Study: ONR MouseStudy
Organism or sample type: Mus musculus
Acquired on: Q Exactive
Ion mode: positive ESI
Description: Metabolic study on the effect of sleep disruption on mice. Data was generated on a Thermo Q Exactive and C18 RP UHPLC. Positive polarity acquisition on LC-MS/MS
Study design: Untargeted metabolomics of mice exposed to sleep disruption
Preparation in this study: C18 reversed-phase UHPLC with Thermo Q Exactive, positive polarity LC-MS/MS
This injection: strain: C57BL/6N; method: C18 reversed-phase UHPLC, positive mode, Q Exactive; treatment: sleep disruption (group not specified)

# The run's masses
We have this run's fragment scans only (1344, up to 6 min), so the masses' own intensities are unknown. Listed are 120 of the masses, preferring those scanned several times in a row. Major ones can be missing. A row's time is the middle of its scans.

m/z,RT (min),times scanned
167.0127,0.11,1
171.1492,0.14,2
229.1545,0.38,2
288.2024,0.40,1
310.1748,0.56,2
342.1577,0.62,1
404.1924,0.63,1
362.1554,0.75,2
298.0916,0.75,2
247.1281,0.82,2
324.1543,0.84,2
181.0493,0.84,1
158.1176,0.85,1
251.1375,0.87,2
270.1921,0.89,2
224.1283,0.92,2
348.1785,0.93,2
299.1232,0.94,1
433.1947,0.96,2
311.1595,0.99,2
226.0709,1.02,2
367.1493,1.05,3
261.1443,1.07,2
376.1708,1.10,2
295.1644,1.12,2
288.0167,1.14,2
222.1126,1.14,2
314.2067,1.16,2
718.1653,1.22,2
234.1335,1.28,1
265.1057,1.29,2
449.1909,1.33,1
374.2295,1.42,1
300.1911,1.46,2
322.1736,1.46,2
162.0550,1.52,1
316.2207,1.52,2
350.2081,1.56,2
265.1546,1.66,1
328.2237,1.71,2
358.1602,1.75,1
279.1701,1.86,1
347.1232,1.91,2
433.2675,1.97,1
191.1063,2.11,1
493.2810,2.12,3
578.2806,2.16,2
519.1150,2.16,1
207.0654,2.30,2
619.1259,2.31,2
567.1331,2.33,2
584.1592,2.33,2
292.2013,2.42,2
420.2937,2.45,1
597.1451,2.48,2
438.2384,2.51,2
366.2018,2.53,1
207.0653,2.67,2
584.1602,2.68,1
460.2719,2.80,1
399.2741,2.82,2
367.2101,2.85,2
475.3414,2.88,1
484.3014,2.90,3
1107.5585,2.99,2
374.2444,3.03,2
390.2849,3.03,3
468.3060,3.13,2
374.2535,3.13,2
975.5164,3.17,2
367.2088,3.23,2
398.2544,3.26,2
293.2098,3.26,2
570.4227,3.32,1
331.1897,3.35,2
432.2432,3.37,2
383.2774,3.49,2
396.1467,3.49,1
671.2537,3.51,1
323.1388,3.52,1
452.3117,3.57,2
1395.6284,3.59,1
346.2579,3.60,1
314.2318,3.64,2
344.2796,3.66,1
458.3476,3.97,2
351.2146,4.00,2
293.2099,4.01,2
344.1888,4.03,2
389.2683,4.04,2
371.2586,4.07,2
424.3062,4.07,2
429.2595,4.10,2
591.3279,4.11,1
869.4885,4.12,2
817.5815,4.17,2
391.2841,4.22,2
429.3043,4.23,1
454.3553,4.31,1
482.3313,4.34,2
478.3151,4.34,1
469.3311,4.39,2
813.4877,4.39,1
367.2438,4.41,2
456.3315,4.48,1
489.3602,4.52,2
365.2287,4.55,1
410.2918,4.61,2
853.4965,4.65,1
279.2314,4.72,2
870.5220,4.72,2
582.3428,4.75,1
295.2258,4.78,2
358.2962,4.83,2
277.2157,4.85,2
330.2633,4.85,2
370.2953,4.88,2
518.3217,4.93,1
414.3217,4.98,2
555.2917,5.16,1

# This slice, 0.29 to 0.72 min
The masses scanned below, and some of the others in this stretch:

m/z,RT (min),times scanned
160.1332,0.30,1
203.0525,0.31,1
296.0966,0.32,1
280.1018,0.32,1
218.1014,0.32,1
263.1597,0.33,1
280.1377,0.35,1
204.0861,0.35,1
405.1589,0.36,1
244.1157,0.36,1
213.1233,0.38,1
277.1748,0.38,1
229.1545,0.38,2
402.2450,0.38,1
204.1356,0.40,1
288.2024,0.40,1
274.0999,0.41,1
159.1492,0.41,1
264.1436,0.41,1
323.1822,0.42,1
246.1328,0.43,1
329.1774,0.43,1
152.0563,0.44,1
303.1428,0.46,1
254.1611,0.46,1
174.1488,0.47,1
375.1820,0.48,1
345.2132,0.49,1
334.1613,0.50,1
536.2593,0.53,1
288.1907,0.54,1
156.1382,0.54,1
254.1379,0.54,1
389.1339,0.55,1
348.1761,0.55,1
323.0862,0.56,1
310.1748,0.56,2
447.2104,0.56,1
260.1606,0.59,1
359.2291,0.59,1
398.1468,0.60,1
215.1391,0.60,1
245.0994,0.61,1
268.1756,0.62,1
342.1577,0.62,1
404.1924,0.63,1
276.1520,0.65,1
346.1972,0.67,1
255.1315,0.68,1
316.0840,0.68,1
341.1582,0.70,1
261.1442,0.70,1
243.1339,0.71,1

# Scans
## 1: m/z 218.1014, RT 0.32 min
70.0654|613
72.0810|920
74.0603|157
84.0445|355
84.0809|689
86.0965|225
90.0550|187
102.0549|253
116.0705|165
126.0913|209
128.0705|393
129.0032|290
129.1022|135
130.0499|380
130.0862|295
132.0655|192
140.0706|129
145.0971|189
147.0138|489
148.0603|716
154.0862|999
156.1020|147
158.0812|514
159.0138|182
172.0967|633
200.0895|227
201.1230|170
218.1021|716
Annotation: Tentatively 2-(butanoylamino)pentanedioic acid, CCCC(=O)NC(CCC(=O)O)C(=O)O or a related isomer (C9H15NO5, [M+H]+). Class: Carboxylic acids and derivatives.
Chance of each structure for C9H15NO5 [M+H]+:
2-(butanoylamino)pentanedioic acid, CCCC(=O)NC(CCC(=O)O)C(=O)O 0.20
not listed 0.80
Fragment ions:
70.0654: C4H8N+
72.0810: C4H10N+
74.0603: C3H8NO+
84.0445: C4H6NO+
84.0809: C5H10N+
86.0965: C5H12N+
90.0550: C3H8NO2+
102.0549: C4H8NO2+
116.0705: C5H10NO2+
126.0913: C7H12NO+
128.0705: C6H10NO2+
130.0499: C5H8NO3+
130.0862: C6H12NO2+
132.0655: C5H10NO3+
140.0706: C7H10NO2+
148.0603: C5H10NO4+
154.0862: C8H12NO2+
156.1020: C8H14NO2+
158.0812: C7H12NO3+
172.0967: C8H14NO3+
218.1021: precursor

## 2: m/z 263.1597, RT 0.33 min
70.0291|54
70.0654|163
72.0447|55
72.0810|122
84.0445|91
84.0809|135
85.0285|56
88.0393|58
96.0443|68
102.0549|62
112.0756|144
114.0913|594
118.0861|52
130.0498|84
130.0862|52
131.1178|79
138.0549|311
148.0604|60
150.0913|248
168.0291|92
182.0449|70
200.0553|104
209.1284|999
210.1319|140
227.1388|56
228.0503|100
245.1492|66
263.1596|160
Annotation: Ion C11H23N2O5+, likely [M+H]+ of C11H22N2O5; structure open.
Chance of each structure for C11H22N2O5 [M+H]+:
CC(=O)NCCCCNCC(=O)C(O)C(O)CO (in silico) 0.10
not listed 0.90
Fragment ions:
70.0291: C3H4NO+
70.0654: C4H8N+
72.0447: C3H6NO+
72.0810: C4H10N+
84.0445: C4H6NO+
84.0809: C5H10N+
85.0285: C4H5O2+
88.0393: C3H6NO2+
96.0443: C5H6NO+
102.0549: C4H8NO2+
112.0756: C6H10NO+
114.0913: C6H12NO+
118.0861: C5H12NO2+
130.0498: C5H8NO3+
130.0862: C6H12NO2+
131.1178: C6H15N2O+
138.0549: C7H8NO2+
148.0604: C5H10NO4+
150.0913: C9H12NO+
209.1284: C11H17N2O2+
227.1388: C11H19N2O3+
245.1492: C11H21N2O4+
263.1596: precursor

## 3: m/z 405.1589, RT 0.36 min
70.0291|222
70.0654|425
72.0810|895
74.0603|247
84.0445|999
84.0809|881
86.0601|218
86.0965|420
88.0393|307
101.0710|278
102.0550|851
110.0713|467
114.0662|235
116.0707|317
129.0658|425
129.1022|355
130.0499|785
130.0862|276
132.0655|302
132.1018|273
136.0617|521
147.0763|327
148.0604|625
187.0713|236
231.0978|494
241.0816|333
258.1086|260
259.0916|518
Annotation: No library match. No formula scored well. By mass alone: 147.0763 C5H11N2O3+, 136.0617 C5H6N5+, 132.0655 C5H10NO3+, 130.0499 C5H8NO3+, 129.0658 C5H9N2O2+, 116.0707 C5H10NO2+, 114.0662 C4H8N3O+, 110.0713 C5H8N3+, 102.0550 C4H8NO2+, 101.0710 C4H9N2O+, 88.0393 C3H6NO2+, 86.0965 C5H12N+, 86.0601 C4H8NO+, 84.0809 C5H10N+, 84.0445 C4H6NO+, 74.0603 C3H8NO+, 72.0810 C4H10N+, 70.0654 C4H8N+, 70.0291 C3H4NO+.

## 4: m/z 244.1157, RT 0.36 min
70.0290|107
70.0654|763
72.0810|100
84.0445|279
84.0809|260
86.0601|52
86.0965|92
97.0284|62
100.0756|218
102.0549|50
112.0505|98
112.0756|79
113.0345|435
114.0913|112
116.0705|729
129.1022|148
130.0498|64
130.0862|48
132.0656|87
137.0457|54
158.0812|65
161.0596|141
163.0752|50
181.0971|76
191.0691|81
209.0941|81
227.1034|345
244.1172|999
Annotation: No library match. No formula scored well. By mass alone: 132.0656 C5H10NO3+, 130.0862 C6H12NO2+, 116.0705 C5H10NO2+, 114.0913 C6H12NO+, 112.0505 C4H6N3O+, 102.0549 C4H8NO2+, 86.0965 C5H12N+, 86.0601 C4H8NO+, 84.0809 C5H10N+, 72.0810 C4H10N+, 70.0654 C4H8N+.

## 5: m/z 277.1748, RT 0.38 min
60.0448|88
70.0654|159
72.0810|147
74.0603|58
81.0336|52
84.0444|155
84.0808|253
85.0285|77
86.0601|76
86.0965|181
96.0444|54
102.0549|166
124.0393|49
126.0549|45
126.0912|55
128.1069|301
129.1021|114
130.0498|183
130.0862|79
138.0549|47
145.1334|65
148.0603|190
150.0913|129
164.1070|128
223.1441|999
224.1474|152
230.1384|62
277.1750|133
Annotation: Ion C12H25N2O5+, likely [M+H]+ of C12H24N2O5; structure open.
Chance of each structure for C12H24N2O5 [M+H]+:
CC(=O)NCCCCCNCC(=O)C(O)C(O)CO (in silico) 0.12
not listed 0.88
Fragment ions:
60.0448: C2H6NO+
70.0654: C4H8N+
72.0810: C4H10N+
74.0603: C3H8NO+
81.0336: C5H5O+
84.0444: C4H6NO+
84.0808: C5H10N+
85.0285: C4H5O2+
86.0601: C4H8NO+
86.0965: C5H12N+
96.0444: C5H6NO+
102.0549: C4H8NO2+
124.0393: C6H6NO2+
126.0549: C6H8NO2+
126.0912: C7H12NO+
128.1069: C7H14NO+
129.1021: C6H13N2O+
130.0498: C5H8NO3+
130.0862: C6H12NO2+
138.0549: C7H8NO2+
145.1334: C7H17N2O+
148.0603: C5H10NO4+
150.0913: C9H12NO+
164.1070: C10H14NO+
223.1441: C12H19N2O2+
230.1384: C11H20NO4+
277.1750: precursor

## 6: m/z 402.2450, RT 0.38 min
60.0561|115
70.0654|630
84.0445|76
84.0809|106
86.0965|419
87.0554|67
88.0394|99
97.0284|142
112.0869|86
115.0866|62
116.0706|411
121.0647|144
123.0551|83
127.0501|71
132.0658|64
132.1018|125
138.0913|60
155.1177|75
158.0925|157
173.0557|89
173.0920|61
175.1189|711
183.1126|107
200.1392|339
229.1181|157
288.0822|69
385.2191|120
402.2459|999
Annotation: Ion C16H32N7O5+, likely [M+H]+ of C16H31N7O5; structure open. A better scan would help confirm this.
Chance of each structure for C16H31N7O5 [M+H]+:
Asn-Leu-Arg, CC(C)CC(NC(=O)C(N)CC(N)=O)C(=O)NC(CCCN=C(N)N)C(=O)O 0.08
asparagylisoleucylarginine, CCC(C)C(NC(=O)C(N)CC(N)=O)C(=O)NC(CCCN=C(N)N)C(=O)O 0.05
not listed 0.87
Fragment ions:
70.0654: C4H8N+
84.0445: C4H6NO+
84.0809: C5H10N+
86.0965: C5H12N+
87.0554: C3H7N2O+
88.0394: C3H6NO2+
97.0284: C5H5O2+
112.0869: C5H10N3+
115.0866: C5H11N2O+
116.0706: C5H10NO2+
121.0647: C8H9O+
123.0551: C6H7N2O+
127.0501: C5H7N2O2+
132.0658: C5H10NO3+
132.1018: C6H14NO2+
138.0913: C8H12NO+
155.1177: C8H15N2O+
158.0925: C6H12N3O2+
173.0557: C6H9N2O4+
173.0920: C7H13N2O3+
175.1189: C6H15N4O2+
183.1126: C9H15N2O2+
200.1392: C9H18N3O2+
229.1181: C10H17N2O4+
385.2191: C16H29N6O5+
402.2459: precursor

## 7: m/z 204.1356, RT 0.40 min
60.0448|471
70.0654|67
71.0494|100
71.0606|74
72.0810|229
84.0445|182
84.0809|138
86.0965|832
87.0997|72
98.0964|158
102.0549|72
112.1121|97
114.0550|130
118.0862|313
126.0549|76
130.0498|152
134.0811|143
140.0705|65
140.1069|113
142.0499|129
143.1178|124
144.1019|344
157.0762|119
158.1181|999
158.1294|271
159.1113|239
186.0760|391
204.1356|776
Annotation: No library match. No formula scored well. Losses from the precursor: CH2O2 to 158.1294. By mass alone: 158.1181 C8H16NO2+, 144.1019 C7H14NO2+, 134.0811 C5H12NO3+, 130.0498 C5H8NO3+, 118.0862 C5H12NO2+, 114.0550 C5H8NO2+, 112.1121 C7H14N+, 102.0549 C4H8NO2+, 98.0964 C6H12N+, 86.0965 C5H12N+, 84.0809 C5H10N+, 84.0445 C4H6NO+, 72.0810 C4H10N+, 71.0606 C3H7N2+, 71.0494 C4H7O+, 70.0654 C4H8N+, 60.0448 C2H6NO+.

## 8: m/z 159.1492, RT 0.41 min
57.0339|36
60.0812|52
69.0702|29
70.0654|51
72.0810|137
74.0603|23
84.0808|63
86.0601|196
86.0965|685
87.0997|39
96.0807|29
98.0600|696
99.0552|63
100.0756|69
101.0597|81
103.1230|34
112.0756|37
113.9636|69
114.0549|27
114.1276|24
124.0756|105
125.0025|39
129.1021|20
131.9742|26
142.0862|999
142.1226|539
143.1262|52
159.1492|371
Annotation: Ion C8H19N2O+, likely [M+H]+ of C8H18N2O; structure open.

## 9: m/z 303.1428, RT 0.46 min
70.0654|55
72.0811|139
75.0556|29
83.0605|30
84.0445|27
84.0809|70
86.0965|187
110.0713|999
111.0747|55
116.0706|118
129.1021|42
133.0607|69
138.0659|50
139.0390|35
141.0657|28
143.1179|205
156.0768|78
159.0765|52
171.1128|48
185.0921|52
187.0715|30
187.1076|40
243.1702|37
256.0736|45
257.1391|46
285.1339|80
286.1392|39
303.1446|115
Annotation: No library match. No formula scored well. By mass alone: 159.0765 C6H11N2O3+, 143.1179 C7H15N2O+, 138.0659 C6H8N3O+, 116.0706 C5H10NO2+, 110.0713 C5H8N3+, 86.0965 C5H12N+, 84.0809 C5H10N+, 72.0811 C4H10N+, 70.0654 C4H8N+.

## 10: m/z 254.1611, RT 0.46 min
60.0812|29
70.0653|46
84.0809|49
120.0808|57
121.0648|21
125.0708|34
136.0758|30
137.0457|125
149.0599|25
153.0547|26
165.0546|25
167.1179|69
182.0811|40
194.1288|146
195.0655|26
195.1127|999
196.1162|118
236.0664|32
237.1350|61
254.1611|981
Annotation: Tentatively Verpacamide A, NC(N)=NCCCC1NC(=O)C2CCCN2C1=O or a related isomer (C11H19N5O2, [M+H]+). Class: Carboxylic acids and derivatives.
Fragment ions:
70.0653: C4H8N+
84.0809: C5H10N+
120.0808: C8H10N+
137.0457: C5H5N4O+
167.1179: C9H15N2O+
194.1288: C10H16N3O+
195.1127: C10H15N2O2+
237.1350: C11H17N4O2+
254.1611: precursor

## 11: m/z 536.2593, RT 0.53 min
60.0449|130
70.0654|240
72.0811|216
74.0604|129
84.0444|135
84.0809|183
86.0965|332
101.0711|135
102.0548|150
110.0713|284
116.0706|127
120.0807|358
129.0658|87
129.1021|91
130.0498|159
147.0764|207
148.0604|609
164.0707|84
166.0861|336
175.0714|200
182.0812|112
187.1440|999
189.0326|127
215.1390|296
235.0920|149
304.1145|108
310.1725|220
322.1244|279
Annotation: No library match. Tentative formulas, best first: C26H38N3O9+ 0.12. By mass alone: 147.0764 C5H11N2O3+, 130.0498 C5H8NO3+, 129.0658 C5H9N2O2+, 120.0807 C8H10N+, 116.0706 C5H10NO2+, 110.0713 C5H8N3+, 102.0548 C4H8NO2+, 101.0711 C4H9N2O+, 86.0965 C5H12N+, 84.0809 C5H10N+, 84.0444 C4H6NO+, 74.0604 C3H8NO+, 72.0811 C4H10N+, 70.0654 C4H8N+, 60.0449 C2H6NO+.

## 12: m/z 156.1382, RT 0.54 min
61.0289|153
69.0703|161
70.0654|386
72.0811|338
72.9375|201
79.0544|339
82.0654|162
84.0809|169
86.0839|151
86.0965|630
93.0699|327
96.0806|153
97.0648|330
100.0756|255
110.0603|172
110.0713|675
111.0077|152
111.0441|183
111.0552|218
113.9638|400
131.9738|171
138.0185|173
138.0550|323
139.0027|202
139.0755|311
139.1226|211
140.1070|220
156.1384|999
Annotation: Best ion formula, uncertain: C9H18NO+.

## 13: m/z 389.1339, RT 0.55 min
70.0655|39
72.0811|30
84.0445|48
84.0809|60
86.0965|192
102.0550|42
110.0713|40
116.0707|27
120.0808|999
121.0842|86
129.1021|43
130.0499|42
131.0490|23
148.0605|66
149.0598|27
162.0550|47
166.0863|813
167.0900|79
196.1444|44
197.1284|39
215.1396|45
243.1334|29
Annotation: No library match. No formula scored well. By mass alone: 120.0808 C8H10N+, 86.0965 C5H12N+, 84.0809 C5H10N+.

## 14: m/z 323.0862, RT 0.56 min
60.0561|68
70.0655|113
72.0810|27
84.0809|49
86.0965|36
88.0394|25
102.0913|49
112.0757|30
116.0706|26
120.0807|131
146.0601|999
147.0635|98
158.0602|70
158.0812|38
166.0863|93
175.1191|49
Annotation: Best ion formula, uncertain: C14H15N2O7+. Another ion of the same compound would help confirm this.
Fragment ions:
70.0655: C4H8N+
84.0809: C5H10N+
120.0807: C8H10N+
146.0601: C9H8NO+
158.0602: C10H8NO+
166.0863: C9H12NO2+

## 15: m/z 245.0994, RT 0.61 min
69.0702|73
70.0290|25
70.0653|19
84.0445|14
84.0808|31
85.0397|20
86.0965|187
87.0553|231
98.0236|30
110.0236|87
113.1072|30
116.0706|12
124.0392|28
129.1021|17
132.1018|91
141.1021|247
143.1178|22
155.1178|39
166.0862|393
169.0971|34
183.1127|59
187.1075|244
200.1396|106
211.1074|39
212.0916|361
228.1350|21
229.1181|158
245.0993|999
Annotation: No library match. No formula scored well. By mass alone: 113.1072 C6H13N2+, 110.0236 C5H4NO2+, 98.0236 C4H4NO2+, 87.0553 C3H7N2O+, 86.0965 C5H12N+, 84.0808 C5H10N+, 70.0290 C3H4NO+, 69.0702 C5H9+.

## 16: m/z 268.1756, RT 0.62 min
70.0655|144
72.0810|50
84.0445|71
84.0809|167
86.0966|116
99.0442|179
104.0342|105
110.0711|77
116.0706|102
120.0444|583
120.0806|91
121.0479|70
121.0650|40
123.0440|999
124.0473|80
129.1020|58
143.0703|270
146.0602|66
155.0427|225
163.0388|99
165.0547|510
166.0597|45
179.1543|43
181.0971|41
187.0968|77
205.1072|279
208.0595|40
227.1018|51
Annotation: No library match. No formula scored well. By mass alone: 110.0711 C5H8N3+, 86.0966 C5H12N+.

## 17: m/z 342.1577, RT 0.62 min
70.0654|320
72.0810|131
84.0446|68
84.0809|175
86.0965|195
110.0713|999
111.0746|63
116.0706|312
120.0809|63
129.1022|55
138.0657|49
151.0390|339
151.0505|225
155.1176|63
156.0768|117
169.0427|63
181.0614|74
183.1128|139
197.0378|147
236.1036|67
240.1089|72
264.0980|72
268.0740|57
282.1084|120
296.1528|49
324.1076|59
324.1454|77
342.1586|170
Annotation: Best ion formula, uncertain: C17H20N5O3+. Class: Carboxylic acids and derivatives. A better scan would help confirm this.
Fragment ions:
70.0654: C4H8N+
72.0810: C4H10N+
84.0446: C4H6NO+
84.0809: C5H10N+
86.0965: C5H12N+
110.0713: C5H8N3+
116.0706: C5H10NO2+
120.0809: C8H10N+
129.1022: C6H13N2O+
138.0657: C6H8N3O+
151.0390: C8H7O3+
151.0505: C7H7N2O2+
155.1176: C8H15N2O+
156.0768: C6H10N3O2+
181.0614: C8H9N2O3+
183.1128: C9H15N2O2+
236.1036: C11H14N3O3+
240.1089: C9H14N5O3+
324.1454: C17H18N5O2+
342.1586: precursor

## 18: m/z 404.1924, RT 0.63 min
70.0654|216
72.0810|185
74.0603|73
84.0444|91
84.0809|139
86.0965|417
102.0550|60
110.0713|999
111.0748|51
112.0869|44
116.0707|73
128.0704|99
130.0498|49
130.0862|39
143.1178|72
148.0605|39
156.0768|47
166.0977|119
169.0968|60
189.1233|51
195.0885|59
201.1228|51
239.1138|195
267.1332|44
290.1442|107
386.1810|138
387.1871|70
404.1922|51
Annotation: Tentatively CC(O)C(NC(=O)C(N)Cc1cnc[nH]1)C(=O)NC(Cc1ccccc1)C(=O)O or a related isomer (C19H25N5O5, [M+H]+).
Fragment ions:
70.0654: C4H8N+
72.0810: C4H10N+
74.0603: C3H8NO+
84.0444: C4H6NO+
84.0809: C5H10N+
86.0965: C5H12N+
102.0550: C4H8NO2+
110.0713: C5H8N3+
112.0869: C5H10N3+
116.0707: C5H10NO2+
128.0704: C6H10NO2+
130.0498: C5H8NO3+
143.1178: C7H15N2O+
156.0768: C6H10N3O2+
166.0977: C8H12N3O+
169.0968: C8H13N2O2+
189.1233: C8H17N2O3+
195.0885: C8H11N4O2+
201.1228: C9H17N2O3+
239.1138: C10H15N4O3+
267.1332: C13H19N2O4+
386.1810: C19H24N5O4+
404.1922: precursor

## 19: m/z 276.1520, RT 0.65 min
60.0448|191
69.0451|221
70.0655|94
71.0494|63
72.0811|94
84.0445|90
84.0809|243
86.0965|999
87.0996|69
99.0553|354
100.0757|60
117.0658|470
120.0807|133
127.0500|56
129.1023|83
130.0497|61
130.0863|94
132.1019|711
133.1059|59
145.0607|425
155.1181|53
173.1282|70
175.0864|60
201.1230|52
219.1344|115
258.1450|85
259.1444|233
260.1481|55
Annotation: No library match. No formula scored well. By mass alone: 132.1019 C6H14NO2+, 120.0807 C8H10N+, 86.0965 C5H12N+, 84.0809 C5H10N+, 72.0811 C4H10N+, 71.0494 C4H7O+, 70.0655 C4H8N+, 69.0451 C3H5N2+, 60.0448 C2H6NO+.

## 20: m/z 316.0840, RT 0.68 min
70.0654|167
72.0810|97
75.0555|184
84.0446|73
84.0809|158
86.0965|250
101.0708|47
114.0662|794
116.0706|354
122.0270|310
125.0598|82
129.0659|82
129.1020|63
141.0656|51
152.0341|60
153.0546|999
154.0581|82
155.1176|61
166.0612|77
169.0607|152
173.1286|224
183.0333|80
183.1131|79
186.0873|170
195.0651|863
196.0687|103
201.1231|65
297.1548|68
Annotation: Ion C13H18NO6S+, likely [M+H]+ of C13H17NO6S; structure open. A better scan would help confirm this.
Chance of each structure for C13H17NO6S [M+H]+:
COc1cc(C(CC(=O)O)SCC(N)C(=O)O)ccc1O (in silico) 0.17
not listed 0.83
Fragment ions:
70.0654: C4H8N+
72.0810: C4H10N+
84.0446: C4H6NO+
84.0809: C5H10N+
86.0965: C5H12N+
116.0706: C5H10NO2+
122.0270: C3H8NO2S+
125.0598: C7H9O2+
152.0341: C7H6NO3+
153.0546: C8H9O3+
195.0651: C10H11O4+

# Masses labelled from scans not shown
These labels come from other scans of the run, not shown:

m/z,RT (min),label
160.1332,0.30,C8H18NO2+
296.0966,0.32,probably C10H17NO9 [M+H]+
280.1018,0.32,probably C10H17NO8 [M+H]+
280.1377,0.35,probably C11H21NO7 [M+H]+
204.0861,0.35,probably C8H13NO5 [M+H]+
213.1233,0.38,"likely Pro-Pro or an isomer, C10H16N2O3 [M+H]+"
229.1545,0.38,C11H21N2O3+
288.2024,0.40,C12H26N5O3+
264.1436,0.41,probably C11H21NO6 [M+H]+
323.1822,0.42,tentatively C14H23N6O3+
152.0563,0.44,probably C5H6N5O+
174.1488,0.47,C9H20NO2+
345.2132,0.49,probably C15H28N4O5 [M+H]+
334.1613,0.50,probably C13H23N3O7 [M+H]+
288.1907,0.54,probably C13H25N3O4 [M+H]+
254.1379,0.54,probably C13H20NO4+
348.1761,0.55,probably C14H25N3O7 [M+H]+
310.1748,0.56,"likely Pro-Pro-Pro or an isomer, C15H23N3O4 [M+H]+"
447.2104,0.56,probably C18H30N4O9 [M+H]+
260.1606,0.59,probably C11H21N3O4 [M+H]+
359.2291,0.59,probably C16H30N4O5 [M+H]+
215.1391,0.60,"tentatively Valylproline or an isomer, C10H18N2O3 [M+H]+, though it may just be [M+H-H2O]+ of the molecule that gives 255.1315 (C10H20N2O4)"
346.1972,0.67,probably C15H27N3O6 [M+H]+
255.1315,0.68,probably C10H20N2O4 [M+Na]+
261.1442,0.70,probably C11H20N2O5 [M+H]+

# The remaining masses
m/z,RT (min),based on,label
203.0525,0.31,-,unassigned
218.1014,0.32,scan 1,"tentatively 2-(butanoylamino)pentanedioic acid or an isomer, C9H15NO5 [M+H]+"
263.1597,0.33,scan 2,probably C11H22N2O5 [M+H]+
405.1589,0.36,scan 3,unassigned
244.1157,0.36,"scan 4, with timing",probably [M+H-2H2O]+ of the molecule that gives 280.1377 (C11H21NO7)
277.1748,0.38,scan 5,probably C12H24N2O5 [M+H]+
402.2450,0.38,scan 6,probably C16H31N7O5 [M+H]+
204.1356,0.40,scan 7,unassigned
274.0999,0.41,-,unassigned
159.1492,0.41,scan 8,probably C8H18N2O [M+H]+
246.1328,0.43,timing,probably [M+H-H2O]+ of the molecule that gives 264.1436 (C11H21NO6)
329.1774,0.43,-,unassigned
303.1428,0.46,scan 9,unassigned
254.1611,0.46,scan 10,"tentatively Verpacamide A or an isomer, C11H19N5O2 [M+H]+"
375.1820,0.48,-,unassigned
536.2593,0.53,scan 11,unassigned
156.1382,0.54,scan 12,tentatively C9H18NO+
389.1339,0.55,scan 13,unassigned
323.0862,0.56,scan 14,tentatively C14H15N2O7+
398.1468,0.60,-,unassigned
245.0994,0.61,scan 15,unassigned
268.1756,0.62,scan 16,unassigned
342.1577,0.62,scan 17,tentatively C17H20N5O3+
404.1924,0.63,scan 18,"tentatively CC(O)C(NC(=O)C(N)Cc1cnc[nH]1)C(=O)NC(Cc1ccccc1)C(=O)O or an isomer, C19H25N5O5 [M+H]+"
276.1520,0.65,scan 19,unassigned
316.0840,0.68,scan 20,probably C13H17NO6S [M+H]+
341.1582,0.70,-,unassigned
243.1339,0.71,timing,probably [M+H-H2O]+ of the molecule that gives 261.1442 (C11H20N2O5)

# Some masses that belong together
- At 0.35 min, 2 masses probably come from one molecule, C11H21NO7: 280.1377 [M+H]+ and 244.1157 [M+H-2H2O]+.
- At 0.41 min, 2 masses probably come from one molecule, C11H21NO6: 264.1436 [M+H]+ and 246.1328 [M+H-H2O]+.
- At 0.70 min, 2 masses probably come from one molecule, C11H20N2O5: 261.1442 [M+H]+ and 243.1339 [M+H-H2O]+.